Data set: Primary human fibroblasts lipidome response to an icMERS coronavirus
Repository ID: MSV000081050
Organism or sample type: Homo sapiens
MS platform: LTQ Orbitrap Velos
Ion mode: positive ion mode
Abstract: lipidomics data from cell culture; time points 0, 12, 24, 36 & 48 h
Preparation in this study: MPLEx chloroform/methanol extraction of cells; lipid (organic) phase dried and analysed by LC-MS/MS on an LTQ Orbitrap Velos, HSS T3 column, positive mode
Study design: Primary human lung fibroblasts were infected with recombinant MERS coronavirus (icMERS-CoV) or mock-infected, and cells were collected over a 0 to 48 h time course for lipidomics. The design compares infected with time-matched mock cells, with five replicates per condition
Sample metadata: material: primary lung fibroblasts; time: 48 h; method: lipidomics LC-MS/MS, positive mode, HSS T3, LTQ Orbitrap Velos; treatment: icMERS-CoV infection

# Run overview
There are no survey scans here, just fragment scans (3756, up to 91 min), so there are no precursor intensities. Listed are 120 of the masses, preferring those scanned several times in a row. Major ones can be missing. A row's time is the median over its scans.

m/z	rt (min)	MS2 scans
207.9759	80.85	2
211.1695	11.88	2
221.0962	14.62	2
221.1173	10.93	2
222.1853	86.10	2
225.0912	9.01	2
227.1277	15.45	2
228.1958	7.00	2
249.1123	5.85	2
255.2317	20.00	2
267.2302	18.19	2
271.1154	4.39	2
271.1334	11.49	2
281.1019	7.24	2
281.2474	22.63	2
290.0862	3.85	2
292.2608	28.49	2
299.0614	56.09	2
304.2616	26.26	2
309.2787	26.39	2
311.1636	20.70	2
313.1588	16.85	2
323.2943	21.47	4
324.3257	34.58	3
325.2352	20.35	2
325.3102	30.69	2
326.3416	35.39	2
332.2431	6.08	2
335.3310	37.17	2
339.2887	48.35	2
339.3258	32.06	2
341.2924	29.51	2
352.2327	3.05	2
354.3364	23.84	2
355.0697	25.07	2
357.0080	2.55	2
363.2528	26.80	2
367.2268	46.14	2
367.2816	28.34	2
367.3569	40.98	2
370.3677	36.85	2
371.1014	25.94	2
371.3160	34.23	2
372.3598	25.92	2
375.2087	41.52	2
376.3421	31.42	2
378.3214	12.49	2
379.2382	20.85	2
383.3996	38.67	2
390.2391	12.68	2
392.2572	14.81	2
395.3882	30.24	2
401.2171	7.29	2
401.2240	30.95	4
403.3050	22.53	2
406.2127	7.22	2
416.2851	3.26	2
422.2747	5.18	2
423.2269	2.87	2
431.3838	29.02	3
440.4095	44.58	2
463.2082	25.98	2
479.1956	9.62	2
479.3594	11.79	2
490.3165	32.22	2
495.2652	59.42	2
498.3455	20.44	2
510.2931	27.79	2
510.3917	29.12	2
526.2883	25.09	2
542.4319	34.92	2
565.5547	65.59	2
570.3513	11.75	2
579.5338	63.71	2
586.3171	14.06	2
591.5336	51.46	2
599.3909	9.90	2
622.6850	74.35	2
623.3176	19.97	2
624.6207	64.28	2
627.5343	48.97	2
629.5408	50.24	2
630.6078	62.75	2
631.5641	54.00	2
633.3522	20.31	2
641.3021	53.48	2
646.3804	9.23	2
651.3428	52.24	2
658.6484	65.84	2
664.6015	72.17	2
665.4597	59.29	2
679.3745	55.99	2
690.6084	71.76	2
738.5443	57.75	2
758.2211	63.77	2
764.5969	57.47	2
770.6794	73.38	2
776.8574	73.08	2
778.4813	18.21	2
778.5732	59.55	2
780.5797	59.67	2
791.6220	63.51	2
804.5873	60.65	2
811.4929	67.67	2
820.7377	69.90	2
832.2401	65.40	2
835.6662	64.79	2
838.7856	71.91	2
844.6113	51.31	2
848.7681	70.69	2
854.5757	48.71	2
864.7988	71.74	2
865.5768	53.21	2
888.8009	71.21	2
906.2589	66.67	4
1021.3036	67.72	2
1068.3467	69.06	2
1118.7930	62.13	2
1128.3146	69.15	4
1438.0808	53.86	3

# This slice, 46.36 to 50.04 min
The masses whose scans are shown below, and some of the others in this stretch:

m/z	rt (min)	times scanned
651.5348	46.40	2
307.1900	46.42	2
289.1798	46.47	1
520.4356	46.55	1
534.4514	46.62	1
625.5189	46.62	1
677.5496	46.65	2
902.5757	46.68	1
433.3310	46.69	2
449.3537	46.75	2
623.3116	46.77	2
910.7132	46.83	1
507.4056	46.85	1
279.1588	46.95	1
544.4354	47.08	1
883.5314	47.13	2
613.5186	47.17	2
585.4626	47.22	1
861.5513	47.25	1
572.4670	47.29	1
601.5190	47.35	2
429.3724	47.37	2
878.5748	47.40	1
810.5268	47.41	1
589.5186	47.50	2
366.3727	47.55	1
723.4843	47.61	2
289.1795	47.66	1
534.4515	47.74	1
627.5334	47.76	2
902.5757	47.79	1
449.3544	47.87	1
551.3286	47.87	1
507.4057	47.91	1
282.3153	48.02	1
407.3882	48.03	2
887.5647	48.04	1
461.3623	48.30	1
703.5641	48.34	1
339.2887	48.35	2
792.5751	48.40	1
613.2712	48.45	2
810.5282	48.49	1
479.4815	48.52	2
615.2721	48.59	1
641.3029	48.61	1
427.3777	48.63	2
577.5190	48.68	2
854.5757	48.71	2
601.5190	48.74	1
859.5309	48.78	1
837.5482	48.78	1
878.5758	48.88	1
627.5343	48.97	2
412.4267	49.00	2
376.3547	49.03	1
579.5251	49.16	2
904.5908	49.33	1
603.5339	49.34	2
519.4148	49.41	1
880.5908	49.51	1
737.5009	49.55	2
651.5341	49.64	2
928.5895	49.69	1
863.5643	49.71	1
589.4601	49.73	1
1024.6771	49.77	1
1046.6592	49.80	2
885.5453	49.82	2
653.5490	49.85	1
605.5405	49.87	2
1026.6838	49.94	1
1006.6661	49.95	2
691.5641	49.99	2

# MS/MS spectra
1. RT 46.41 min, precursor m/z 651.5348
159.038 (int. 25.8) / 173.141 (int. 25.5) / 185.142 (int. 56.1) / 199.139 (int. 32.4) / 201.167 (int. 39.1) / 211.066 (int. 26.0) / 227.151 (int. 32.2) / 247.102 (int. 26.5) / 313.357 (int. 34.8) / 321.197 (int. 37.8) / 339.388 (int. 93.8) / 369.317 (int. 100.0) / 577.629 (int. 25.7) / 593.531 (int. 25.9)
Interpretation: The ion is C43H71O4+. This scan alone may not settle the call. Some main peaks are unassigned, so the spectrum may be mixed.

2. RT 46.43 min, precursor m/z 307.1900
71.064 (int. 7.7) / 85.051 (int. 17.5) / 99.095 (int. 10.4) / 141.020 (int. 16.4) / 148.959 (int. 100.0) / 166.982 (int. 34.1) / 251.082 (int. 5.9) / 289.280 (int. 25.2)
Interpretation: The ion is C18H27O4+. This scan alone may not settle the call. Some main peaks are unassigned, so the spectrum may be mixed.

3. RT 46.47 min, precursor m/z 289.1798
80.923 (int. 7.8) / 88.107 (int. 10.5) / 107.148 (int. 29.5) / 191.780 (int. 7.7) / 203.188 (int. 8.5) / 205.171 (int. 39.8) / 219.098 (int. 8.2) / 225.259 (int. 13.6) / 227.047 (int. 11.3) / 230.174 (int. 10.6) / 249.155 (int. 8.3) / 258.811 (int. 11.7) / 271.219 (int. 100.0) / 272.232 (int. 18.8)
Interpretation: The ion is C18H25O3+. Another ion of the same compound would help confirm this. Some main peaks are unassigned, so the spectrum may be mixed.

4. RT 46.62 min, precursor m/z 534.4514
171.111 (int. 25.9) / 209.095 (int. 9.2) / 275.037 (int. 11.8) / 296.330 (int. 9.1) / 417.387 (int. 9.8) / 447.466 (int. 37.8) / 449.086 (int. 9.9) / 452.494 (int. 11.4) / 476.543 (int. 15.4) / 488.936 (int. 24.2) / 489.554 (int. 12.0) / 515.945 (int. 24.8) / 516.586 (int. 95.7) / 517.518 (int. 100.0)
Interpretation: Best ion formula, uncertain: C33H60NO4+. Some main peaks are unassigned, so the spectrum may be mixed.

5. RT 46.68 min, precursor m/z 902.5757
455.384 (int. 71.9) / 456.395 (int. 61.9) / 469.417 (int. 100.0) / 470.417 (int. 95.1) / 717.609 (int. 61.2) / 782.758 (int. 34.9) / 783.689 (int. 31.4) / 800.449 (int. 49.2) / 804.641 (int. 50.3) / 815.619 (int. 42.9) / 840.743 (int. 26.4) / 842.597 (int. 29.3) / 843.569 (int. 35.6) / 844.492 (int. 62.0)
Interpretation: Best ion formula, uncertain: C47H85NO13P+.

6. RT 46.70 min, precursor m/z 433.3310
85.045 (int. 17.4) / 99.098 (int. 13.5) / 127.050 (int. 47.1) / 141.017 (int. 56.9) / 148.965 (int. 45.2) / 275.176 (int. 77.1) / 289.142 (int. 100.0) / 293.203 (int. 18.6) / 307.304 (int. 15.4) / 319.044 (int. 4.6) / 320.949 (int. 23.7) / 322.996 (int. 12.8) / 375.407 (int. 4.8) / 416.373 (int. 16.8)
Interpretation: Best ion formula, uncertain: C27H45O4+. This scan alone may not settle the call. Some main peaks are unassigned, so the spectrum may be mixed.

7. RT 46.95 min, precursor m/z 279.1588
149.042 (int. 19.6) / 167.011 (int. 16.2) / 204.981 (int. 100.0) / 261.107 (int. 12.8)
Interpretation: The ion is C16H23O4+. This scan alone may not settle the call. Some main peaks are unassigned, so the spectrum may be mixed.

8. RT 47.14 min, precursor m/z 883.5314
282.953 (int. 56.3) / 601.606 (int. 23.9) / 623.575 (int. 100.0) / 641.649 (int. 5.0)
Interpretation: Likely formula C45H81O13P ([M+Na]+, ion C45H81NaO13P+). Likely class: Glycerophospholipids. This scan alone may not settle the call.

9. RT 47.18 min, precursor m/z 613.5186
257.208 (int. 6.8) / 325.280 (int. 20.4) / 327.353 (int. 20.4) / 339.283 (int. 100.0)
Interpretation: Best ion formula, uncertain: C40H69O4+. Some main peaks are unassigned, so the spectrum may be mixed.

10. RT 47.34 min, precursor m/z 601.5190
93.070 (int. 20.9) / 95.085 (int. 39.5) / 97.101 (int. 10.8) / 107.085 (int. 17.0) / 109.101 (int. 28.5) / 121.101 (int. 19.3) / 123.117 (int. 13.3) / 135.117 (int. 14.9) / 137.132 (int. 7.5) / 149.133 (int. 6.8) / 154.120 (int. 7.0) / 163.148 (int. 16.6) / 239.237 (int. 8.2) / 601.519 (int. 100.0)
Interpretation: Likely formula C39H70O5 ([M+H-H2O]+, ion C39H69O4+). Likely class: Glycerolipids.
Assigned peaks:
  601.519 = C39H69O4+ precursor
  239.237 = C16H31O+
  163.148 = C12H19+
  149.133 = C11H17+
  137.132 = C10H17+
  135.117 = C10H15+
  123.117 = C9H15+
  121.101 = C9H13+
  109.101 = C8H13+
  107.085 = C8H11+
  97.101 = C7H13+
  95.085 = C7H11+
  93.070 = C7H9+

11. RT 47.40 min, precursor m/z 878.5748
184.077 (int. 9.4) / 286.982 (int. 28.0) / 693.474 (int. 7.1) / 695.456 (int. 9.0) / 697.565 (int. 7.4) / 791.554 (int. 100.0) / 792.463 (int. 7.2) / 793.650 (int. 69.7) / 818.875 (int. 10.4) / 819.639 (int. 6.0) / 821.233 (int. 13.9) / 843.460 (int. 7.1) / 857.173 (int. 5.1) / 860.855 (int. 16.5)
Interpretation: Best ion formula, uncertain: C45H85NO13P+.
Assigned peaks:
  792.463 = C39H71NO13P+ (loss of C6H14)

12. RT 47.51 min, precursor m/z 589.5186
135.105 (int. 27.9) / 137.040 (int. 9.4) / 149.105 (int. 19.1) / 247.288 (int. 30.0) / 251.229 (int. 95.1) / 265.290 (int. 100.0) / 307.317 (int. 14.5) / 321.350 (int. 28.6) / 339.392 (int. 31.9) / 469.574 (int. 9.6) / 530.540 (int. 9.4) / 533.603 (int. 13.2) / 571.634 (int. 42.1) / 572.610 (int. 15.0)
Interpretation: Best ion formula, uncertain: C38H69O4+.

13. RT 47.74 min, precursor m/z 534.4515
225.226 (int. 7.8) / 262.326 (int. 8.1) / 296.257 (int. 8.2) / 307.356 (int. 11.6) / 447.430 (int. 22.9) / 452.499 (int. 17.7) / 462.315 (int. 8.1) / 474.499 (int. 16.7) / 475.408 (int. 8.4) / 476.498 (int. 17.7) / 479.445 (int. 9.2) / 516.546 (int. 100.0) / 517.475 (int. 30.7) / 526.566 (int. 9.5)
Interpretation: Best ion formula, uncertain: C33H60NO4+.

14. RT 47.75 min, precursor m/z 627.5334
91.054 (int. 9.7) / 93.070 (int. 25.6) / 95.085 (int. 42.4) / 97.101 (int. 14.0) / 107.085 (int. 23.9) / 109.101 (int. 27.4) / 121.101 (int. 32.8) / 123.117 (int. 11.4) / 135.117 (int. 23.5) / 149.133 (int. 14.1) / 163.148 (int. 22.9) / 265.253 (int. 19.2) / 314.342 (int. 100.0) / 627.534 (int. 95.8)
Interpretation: Best ion formula, uncertain: C41H71O4+.
Assigned peaks:
  627.534 = C41H71O4+ precursor
  265.253 = C18H33O+
  163.148 = C12H19+
  149.133 = C11H17+
  135.117 = C10H15+
  123.117 = C9H15+
  121.101 = C9H13+
  109.101 = C8H13+
  107.085 = C8H11+
  97.101 = C7H13+
  95.085 = C7H11+
  93.070 = C7H9+
  91.054 = C7H7+

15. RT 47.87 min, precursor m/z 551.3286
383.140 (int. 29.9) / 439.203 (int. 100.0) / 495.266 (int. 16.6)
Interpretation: [M+H]+ of C34H47O4P; a weak lead is bis(2,4-ditert-butylphenyl) phenyl phosphate, CC(C)(C)c1ccc(OP(=O)(Oc2ccccc2)Oc2ccc(C(C)(C)C)cc2C(C)(C)C)c(C(C)(C)C)c1 or something close to it.
Possible structures for C34H47O4P [M+H]+ (probability):
  bis(2,4-ditert-butylphenyl) phenyl phosphate, CC(C)(C)c1ccc(OP(=O)(Oc2ccccc2)Oc2ccc(C(C)(C)C)cc2C(C)(C)C)c(C(C)(C)C)c1: 0.34
  other: 0.66
Assigned peaks:
  495.266 = C30H40O4P+ (loss of C4H8)
  439.203 = C26H32O4P+ (loss of C8H16)
  383.140 = C22H24O4P+ (loss of C12H24)

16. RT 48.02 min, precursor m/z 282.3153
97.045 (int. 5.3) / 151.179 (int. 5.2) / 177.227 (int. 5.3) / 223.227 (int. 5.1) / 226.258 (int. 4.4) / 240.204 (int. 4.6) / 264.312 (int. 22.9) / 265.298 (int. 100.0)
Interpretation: Best ion formula, uncertain: C19H40N+. This scan alone may not settle the call. Some main peaks are unassigned, so the spectrum may be mixed.

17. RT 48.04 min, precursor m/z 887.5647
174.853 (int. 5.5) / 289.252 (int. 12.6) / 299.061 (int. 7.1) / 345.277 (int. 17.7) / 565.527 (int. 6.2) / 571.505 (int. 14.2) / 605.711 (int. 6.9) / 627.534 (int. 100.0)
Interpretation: Likely formula C47H83O13P ([M+H]+, ion C47H84O13P+).
Assigned peaks:
  627.534 = C41H71O4+
  345.277 = C23H37O2+
  289.252 = C20H33O+

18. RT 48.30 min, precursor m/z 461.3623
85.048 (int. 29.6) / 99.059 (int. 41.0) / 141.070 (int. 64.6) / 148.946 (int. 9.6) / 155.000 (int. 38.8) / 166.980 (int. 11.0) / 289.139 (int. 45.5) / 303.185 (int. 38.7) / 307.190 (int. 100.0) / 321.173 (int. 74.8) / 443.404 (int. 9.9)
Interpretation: Best ion formula, uncertain: C29H49O4+. Some main peaks are unassigned, so the spectrum may be mixed.

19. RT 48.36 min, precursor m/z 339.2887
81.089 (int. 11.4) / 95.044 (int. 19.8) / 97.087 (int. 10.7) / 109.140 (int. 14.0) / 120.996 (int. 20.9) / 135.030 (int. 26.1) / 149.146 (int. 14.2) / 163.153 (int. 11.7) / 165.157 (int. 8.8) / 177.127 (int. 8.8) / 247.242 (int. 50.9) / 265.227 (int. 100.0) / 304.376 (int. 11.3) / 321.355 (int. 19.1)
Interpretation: The ion is C21H39O3+. This scan alone may not settle the call. Some main peaks are unassigned, so the spectrum may be mixed.

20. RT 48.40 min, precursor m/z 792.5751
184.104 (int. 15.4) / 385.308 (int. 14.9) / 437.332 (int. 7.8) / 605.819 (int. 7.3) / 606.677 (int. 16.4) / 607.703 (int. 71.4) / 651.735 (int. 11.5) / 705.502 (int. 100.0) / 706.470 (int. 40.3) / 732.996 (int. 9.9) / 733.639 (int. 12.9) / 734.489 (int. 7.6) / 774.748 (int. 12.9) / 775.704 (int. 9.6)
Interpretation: Best ion formula, uncertain: C42H83NO10P+.

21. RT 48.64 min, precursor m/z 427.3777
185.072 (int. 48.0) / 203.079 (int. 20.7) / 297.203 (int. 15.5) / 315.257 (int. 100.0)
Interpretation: The ion is C26H51O4+. This scan alone may not settle the call. Some main peaks are unassigned, so the spectrum may be mixed.

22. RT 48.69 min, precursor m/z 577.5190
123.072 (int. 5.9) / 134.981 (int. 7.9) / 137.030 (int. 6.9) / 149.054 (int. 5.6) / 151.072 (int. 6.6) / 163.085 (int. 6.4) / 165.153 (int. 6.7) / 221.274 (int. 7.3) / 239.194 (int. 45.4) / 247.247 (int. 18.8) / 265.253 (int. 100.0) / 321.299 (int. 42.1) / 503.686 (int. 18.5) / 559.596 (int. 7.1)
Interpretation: Best ion formula, uncertain: C37H69O4+.

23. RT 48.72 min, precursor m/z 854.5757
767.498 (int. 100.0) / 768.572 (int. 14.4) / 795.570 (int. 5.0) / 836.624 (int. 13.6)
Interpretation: Best ion formula, uncertain: C43H85NO13P+. Another ion of the same compound would help confirm this.

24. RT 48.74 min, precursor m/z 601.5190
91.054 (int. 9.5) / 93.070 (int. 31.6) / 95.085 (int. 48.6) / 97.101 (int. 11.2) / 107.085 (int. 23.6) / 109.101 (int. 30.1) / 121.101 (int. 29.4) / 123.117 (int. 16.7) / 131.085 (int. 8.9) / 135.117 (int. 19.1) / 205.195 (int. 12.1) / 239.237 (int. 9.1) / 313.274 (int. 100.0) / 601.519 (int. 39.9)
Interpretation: Best ion formula, uncertain: C39H69O4+.
Assigned peaks:
  601.519 = C39H69O4+ precursor
  313.274 = C19H37O3+
  239.237 = C16H31O+
  205.195 = C15H25+
  135.117 = C10H15+
  131.085 = C10H11+
  123.117 = C9H15+
  121.101 = C9H13+
  109.101 = C8H13+
  107.085 = C8H11+
  97.101 = C7H13+
  95.085 = C7H11+
  93.070 = C7H9+
  91.054 = C7H7+

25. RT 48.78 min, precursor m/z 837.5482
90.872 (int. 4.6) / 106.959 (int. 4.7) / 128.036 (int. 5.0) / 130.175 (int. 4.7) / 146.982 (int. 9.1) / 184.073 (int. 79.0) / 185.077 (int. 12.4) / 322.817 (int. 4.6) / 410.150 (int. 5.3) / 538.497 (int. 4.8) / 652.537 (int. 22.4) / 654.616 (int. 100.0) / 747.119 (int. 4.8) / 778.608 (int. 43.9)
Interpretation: Best ion formula, uncertain: C46H79NO10P+. What was isolated is the M+1 isotope of that ion.

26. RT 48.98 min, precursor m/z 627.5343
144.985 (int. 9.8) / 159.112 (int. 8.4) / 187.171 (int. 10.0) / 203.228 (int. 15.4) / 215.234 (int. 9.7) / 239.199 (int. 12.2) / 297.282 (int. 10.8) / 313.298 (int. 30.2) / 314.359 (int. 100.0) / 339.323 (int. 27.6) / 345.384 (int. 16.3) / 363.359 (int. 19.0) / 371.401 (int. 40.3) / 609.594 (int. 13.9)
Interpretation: The ion is C41H71O4+. This scan alone may not settle the call. Some main peaks are unassigned, so the spectrum may be mixed.

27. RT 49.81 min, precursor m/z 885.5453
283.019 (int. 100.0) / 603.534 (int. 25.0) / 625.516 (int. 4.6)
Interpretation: Likely formula C45H83O13P ([M+Na]+, ion C45H83NaO13P+).
Assigned peaks:
  283.019 = C6H13NaO9P+

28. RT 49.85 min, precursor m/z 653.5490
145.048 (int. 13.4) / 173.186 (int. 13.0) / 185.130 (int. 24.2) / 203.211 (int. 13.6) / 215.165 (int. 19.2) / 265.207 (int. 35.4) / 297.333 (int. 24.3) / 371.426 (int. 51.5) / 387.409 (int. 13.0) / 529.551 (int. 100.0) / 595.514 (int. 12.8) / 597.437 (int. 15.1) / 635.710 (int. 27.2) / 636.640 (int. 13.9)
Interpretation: The ion is C43H73O4+. This scan alone may not settle the call.

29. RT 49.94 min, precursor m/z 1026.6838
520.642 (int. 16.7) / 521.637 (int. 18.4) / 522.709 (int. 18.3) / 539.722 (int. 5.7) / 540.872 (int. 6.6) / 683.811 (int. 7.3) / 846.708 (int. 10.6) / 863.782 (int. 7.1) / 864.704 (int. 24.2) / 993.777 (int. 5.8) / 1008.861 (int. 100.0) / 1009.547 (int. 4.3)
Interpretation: Best ion formula, uncertain: C52H98NO18+. What was isolated is the M+2 isotope of that ion.

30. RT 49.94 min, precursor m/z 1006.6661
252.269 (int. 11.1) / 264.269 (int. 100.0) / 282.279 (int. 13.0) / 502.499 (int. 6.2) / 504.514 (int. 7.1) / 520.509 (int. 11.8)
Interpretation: Likely formula C52H97NO18 ([M+H-H2O]+, ion C52H96NO17+).
Possible structures for C52H97NO18 [M+H-H2O]+ (probability):
  CCCCCCCCCCCCCC=CC(O)C(COC1OC(CO)C(OC2OC(CO)C(OC3OC(CO)C(O)C(O)C3O)C(O)C2O)C(O)C1O)NC(=O)CCCCCCCCCCCCCCC: 0.24
  iGb3Cer d18:1/16:0, CCCCCCCCCCCCCC=CC(O)C(COC1OC(CO)C(OC2OC(CO)C(O)C(OC3OC(CO)C(O)C(O)C3O)C2O)C(O)C1O)NC(=O)CCCCCCCCCCCCCCC: 0.06
  CCCCCCCCCCCCCC=CC(O)C(COC1OC(COC2OC(COC3OC(CO)C(O)C(O)C3O)C(O)C(O)C2O)C(O)C(O)C1O)NC(=O)CCCCCCCCCCCCCCC: 0.04
  other: 0.66
Assigned peaks:
  504.514 = C34H66NO+
  502.499 = C34H64NO+
  282.279 = C18H36NO+
  264.269 = C18H34N+
  252.269 = C17H34N+

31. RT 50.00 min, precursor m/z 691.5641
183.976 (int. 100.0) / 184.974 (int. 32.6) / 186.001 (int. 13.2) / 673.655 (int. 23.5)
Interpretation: Best ion formula, uncertain: C38H78N2O6P+. What was isolated is the M+2 isotope of that ion.

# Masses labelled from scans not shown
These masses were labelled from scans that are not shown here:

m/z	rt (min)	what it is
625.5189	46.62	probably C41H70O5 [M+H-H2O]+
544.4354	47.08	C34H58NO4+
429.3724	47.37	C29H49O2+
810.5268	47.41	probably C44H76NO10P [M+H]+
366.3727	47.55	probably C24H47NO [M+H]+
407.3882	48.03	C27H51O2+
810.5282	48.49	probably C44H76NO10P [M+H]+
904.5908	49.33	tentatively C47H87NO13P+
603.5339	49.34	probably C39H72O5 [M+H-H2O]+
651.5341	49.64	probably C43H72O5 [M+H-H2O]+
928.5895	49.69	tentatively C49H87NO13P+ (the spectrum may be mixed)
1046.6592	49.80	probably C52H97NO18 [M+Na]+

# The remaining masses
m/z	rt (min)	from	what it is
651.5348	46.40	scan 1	probably C43H71O4+ (the spectrum may be mixed)
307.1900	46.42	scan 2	probably C18H27O4+ (the spectrum may be mixed)
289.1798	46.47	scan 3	probably C18H25O3+ (the spectrum may be mixed)
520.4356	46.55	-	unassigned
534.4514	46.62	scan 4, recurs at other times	tentatively C33H60NO4+ (the spectrum may be mixed) (perhaps background, or a peak's tail)
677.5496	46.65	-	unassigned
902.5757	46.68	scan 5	tentatively C47H85NO13P+
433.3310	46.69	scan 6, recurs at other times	tentatively C27H45O4+ (the spectrum may be mixed) (perhaps background, or a peak's tail)
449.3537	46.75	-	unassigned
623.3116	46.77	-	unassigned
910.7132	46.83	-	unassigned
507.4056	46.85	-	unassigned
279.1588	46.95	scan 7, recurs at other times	probably C16H23O4+ (the spectrum may be mixed) (perhaps background, or a peak's tail)
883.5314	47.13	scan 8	probably C45H81O13P [M+Na]+
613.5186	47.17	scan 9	tentatively C40H69O4+ (the spectrum may be mixed)
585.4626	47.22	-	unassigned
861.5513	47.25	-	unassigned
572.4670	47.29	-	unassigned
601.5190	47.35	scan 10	probably C39H70O5 [M+H-H2O]+
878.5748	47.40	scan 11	tentatively C45H85NO13P+
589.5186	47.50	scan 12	tentatively C38H69O4+
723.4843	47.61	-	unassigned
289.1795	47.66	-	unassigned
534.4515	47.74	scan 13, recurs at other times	tentatively C33H60NO4+ (perhaps background, or a peak's tail)
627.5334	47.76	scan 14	tentatively C41H71O4+
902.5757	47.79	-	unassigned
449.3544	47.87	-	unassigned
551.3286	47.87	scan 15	tentatively bis(2,4-ditert-butylphenyl) phenyl phosphate or an isomer, C34H47O4P [M+H]+, usually a lab contaminant
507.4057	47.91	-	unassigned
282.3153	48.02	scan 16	tentatively C19H40N+ (the spectrum may be mixed)
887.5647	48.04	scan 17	probably C47H83O13P [M+H]+
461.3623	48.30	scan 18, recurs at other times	tentatively C29H49O4+ (the spectrum may be mixed) (perhaps background, or a peak's tail)
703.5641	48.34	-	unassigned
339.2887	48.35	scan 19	probably C21H39O3+ (the spectrum may be mixed)
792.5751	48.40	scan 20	tentatively C42H83NO10P+
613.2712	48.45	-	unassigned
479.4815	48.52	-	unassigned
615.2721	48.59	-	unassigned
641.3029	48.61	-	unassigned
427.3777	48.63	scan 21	probably C26H51O4+ (the spectrum may be mixed)
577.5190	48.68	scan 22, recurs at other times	tentatively C37H69O4+ (perhaps background, or a peak's tail)
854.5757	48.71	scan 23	tentatively C43H85NO13P+
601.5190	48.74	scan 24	tentatively C39H69O4+
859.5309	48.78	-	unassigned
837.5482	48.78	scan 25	perhaps an isotope peak of C46H79NO10P+
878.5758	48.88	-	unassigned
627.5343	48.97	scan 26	probably C41H71O4+ (the spectrum may be mixed)
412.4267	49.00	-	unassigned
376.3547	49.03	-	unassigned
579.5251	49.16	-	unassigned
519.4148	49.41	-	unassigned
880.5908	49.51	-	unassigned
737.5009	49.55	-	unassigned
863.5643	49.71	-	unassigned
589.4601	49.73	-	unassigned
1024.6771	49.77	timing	probably [M+H]+ of the molecule that gives 1046.6592 (C52H97NO18)
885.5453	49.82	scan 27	probably C45H83O13P [M+Na]+
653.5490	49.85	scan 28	probably C43H73O4+
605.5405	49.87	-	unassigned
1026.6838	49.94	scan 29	perhaps an isotope peak of C52H98NO18+
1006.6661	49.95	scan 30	probably C52H97NO18 [M+H-H2O]+
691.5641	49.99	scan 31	perhaps an isotope peak of C38H78N2O6P+

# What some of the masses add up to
- At 49.80 min, 2 masses probably come from one molecule, C52H97NO18: 1046.6592 [M+Na]+ and 1024.6771 [M+H]+.